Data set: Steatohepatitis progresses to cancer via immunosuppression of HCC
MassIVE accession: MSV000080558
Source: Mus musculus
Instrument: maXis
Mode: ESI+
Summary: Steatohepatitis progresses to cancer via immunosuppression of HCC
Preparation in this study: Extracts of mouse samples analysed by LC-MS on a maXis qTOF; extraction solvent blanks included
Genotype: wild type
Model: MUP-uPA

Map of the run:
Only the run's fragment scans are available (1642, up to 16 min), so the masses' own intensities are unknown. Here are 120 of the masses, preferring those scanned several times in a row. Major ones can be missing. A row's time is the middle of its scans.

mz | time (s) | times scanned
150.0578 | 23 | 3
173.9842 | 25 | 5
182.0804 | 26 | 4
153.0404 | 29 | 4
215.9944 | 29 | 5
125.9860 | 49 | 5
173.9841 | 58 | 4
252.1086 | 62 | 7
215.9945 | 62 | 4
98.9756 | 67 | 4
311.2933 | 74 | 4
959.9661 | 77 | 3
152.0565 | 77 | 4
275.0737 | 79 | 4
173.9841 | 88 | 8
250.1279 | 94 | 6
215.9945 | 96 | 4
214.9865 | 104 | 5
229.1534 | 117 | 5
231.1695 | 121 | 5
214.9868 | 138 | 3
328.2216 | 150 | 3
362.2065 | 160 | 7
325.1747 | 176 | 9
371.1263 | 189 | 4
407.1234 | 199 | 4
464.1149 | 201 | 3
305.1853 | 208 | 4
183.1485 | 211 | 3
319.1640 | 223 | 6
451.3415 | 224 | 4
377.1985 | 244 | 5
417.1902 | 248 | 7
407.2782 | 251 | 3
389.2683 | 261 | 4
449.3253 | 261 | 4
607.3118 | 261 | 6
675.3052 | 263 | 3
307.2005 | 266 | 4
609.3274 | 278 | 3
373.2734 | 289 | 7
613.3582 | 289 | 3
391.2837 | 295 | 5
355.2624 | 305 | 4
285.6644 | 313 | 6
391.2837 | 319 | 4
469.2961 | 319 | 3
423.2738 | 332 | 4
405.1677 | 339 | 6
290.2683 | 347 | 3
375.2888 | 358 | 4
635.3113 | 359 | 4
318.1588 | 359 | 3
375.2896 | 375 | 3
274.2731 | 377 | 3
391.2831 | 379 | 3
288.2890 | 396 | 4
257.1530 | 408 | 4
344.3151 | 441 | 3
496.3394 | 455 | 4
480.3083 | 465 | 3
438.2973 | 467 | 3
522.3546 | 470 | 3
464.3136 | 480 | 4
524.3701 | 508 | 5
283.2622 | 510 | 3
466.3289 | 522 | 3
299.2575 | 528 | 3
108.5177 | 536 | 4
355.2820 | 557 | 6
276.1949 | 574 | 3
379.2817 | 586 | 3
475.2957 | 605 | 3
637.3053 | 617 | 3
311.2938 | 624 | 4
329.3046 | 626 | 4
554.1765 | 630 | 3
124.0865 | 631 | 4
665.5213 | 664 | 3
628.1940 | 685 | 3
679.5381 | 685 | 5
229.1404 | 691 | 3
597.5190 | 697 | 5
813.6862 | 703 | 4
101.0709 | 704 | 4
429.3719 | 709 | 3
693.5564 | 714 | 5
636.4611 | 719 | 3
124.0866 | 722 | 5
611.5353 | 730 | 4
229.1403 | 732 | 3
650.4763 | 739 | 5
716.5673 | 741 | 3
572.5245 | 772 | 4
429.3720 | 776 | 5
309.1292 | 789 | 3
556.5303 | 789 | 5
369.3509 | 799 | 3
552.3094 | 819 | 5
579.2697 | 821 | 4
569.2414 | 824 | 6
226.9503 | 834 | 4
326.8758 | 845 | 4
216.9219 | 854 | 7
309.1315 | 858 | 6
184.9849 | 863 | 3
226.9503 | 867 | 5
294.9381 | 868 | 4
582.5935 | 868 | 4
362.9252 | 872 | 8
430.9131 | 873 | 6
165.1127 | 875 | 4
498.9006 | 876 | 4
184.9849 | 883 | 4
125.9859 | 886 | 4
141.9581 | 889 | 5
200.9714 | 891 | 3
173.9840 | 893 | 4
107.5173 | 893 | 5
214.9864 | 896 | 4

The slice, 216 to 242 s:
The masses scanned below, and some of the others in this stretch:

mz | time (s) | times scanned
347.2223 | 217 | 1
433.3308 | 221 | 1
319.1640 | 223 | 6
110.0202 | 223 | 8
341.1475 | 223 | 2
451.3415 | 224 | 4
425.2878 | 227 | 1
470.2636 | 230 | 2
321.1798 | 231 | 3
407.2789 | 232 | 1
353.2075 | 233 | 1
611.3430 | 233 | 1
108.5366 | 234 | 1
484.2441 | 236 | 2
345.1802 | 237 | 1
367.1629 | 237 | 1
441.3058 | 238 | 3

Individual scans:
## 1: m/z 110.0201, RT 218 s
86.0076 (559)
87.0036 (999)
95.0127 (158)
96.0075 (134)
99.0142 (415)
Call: Likely inorganic or metal-containing ion. A better scan would help confirm this.

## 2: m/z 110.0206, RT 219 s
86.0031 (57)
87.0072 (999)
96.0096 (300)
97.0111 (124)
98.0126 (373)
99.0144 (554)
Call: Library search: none. Formula: undetermined.

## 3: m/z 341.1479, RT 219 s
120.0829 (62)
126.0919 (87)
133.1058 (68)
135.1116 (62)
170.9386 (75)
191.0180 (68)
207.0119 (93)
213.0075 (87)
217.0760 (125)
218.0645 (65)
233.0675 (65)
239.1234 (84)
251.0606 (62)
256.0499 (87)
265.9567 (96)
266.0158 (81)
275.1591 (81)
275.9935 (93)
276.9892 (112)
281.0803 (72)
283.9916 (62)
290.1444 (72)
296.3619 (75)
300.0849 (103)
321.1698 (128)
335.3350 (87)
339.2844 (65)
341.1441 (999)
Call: Composition C17H22N2NaO4+; not identified further. This ion alone may not settle the call.

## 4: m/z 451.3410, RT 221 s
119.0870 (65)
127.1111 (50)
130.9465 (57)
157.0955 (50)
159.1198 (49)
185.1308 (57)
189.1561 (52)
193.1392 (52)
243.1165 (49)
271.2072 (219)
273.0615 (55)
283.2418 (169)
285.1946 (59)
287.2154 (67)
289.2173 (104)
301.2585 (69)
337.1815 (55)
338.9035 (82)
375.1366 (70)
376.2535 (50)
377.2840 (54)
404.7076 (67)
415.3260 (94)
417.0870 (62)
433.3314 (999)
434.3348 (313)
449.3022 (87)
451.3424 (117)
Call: Ion formula probably C27H47O5+. This ion alone may not settle the call.

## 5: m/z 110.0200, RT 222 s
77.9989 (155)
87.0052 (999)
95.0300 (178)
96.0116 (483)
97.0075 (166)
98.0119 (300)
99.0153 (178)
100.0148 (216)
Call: Likely inorganic or metal-containing ion. A better scan would help confirm this.

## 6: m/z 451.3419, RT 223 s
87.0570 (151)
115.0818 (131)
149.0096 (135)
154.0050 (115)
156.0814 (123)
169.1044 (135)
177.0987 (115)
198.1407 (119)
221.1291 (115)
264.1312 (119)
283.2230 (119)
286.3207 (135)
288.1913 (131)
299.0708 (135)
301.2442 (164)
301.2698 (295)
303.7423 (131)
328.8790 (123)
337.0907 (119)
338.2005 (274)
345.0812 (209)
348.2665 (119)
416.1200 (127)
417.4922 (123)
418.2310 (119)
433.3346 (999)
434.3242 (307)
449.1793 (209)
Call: Ion formula probably C27H47O5+. A better scan would help confirm this. Some main peaks are unassigned, so the spectrum may be mixed.

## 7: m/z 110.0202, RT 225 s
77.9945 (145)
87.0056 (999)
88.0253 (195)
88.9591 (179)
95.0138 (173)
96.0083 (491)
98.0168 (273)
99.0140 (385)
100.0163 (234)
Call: Likely inorganic or metal-containing ion. A better scan would help confirm this.

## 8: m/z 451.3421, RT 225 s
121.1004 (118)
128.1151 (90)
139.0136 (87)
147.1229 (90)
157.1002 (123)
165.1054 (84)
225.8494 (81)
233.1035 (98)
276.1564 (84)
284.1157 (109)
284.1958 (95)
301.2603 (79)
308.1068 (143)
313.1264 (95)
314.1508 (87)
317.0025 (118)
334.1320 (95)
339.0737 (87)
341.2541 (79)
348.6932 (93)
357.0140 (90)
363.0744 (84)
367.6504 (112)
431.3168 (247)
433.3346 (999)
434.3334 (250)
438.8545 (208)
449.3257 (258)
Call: Ion formula probably C27H47O5+.

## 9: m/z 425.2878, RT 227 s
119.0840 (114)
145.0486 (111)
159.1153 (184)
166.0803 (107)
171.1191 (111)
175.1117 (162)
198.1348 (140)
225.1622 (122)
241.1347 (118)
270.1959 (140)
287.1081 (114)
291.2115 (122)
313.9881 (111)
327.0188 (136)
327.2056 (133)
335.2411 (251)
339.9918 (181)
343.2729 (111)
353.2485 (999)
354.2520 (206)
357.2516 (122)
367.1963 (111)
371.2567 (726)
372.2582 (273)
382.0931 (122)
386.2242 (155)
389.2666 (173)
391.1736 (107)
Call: Ion formula probably C24H41O6+.

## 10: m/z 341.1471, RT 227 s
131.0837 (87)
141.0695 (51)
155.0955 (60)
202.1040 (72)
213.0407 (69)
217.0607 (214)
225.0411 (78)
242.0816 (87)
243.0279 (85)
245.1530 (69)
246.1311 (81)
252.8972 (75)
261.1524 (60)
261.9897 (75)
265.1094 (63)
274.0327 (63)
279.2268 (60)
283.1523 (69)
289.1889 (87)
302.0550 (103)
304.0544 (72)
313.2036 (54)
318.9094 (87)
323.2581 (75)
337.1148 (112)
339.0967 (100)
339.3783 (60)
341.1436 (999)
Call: Composition C17H22N2NaO4+; not identified further. This ion alone may not settle the call.

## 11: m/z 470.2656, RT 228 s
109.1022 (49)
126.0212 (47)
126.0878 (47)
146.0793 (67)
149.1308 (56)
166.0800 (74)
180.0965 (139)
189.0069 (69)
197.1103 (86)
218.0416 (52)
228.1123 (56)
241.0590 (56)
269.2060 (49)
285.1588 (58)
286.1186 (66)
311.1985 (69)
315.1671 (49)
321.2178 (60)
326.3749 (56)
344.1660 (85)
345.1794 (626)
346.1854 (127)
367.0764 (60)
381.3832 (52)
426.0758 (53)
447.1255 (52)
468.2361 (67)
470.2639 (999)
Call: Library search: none. Formula: undetermined. Fragments with one fitting formula: 146.0793 C6H12NO3+, 109.1022 C8H13+.

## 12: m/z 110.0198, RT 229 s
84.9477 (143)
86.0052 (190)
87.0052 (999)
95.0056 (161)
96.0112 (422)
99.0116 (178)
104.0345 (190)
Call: Likely inorganic or metal-containing ion. A better scan would help confirm this.

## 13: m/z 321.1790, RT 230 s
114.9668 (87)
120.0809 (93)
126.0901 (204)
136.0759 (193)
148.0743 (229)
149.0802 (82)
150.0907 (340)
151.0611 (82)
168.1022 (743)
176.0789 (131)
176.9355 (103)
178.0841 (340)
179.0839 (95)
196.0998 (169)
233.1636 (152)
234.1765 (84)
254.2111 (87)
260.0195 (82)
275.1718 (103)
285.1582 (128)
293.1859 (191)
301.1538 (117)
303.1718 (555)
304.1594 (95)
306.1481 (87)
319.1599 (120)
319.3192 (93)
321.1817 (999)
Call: Ion C17H25N2O4+, likely [M+H]+ of C17H24N2O4; structure open. A better scan would help confirm this.

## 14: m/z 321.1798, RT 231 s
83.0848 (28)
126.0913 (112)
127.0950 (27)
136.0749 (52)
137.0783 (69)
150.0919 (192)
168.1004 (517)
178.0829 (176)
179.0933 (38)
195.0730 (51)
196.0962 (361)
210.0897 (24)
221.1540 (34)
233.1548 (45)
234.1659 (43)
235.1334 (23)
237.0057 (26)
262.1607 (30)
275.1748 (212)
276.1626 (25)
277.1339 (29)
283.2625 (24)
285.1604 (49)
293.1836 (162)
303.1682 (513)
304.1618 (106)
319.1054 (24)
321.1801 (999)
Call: Ion formula probably C17H25N2O4+.

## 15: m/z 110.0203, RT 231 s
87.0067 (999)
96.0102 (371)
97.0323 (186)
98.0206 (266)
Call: Likely inorganic or metal-containing ion. A better scan would help confirm this.

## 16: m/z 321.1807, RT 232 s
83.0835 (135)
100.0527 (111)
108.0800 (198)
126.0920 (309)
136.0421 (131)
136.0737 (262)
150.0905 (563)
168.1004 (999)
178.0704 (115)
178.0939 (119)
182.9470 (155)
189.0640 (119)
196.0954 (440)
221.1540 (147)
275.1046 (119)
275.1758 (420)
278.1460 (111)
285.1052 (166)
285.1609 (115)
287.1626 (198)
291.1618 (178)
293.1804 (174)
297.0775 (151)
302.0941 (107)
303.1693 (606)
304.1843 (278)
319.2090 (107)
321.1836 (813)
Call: Ion formula probably C17H25N2O4+.

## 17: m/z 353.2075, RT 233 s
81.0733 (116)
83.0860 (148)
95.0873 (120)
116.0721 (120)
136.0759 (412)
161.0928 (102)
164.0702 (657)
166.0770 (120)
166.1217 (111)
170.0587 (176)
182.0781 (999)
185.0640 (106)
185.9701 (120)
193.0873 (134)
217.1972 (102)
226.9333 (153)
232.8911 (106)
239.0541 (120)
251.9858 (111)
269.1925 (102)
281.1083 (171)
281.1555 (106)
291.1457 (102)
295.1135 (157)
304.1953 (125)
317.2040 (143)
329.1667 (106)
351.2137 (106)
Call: Ion formula probably C18H29N2O5+. A better scan would help confirm this.

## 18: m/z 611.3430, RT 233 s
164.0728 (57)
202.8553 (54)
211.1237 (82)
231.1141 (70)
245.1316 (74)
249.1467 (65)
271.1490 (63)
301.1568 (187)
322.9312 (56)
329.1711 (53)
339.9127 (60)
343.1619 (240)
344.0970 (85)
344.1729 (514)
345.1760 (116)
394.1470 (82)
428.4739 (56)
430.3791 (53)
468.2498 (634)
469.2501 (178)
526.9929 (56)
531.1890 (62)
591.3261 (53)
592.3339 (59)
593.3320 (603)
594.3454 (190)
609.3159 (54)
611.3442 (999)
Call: Ion C33H47N4O7+, likely [M+H]+ of C33H46N4O7; structure open. A better scan would help confirm this.

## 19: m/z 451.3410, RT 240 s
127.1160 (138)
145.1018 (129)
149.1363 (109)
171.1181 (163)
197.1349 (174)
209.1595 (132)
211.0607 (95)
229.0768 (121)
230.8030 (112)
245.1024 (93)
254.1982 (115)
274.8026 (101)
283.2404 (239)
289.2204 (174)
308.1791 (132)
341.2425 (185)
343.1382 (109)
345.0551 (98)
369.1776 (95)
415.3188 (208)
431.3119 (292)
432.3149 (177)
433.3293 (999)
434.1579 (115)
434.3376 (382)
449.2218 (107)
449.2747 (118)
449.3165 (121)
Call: Ion formula probably C27H47O5+. Some main peaks are unassigned, so the spectrum may be mixed.

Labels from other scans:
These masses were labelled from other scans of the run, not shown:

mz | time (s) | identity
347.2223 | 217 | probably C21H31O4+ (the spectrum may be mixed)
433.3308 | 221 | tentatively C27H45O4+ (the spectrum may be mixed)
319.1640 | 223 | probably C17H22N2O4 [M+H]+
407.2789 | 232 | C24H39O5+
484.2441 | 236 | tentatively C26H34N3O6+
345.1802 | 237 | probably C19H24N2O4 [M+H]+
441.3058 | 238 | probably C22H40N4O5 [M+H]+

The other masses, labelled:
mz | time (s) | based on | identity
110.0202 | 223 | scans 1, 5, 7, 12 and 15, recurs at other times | probably an inorganic or metal-containing ion (perhaps background, or a peak's tail)
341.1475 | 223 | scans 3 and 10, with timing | probably [M+Na]+ of the molecule that gives 319.1640 (C17H22N2O4)
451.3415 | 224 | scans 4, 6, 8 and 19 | tentatively C27H47O5+
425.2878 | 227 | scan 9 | tentatively C24H41O6+
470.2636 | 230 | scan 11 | unknown
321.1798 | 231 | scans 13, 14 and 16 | probably C17H24N2O4 [M+H]+
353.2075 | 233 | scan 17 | tentatively C18H29N2O5+
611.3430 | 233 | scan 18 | probably C33H46N4O7 [M+H]+
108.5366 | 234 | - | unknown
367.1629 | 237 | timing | probably [M+Na]+ of the molecule that gives 345.1802 (C19H24N2O4)

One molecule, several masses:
- At 223 s, 2 masses probably come from one molecule, C17H22N2O4: 319.1640 [M+H]+ and 341.1475 [M+Na]+.
- At 237 s, 2 masses probably come from one molecule, C19H24N2O4: 345.1802 [M+H]+ and 367.1629 [M+Na]+.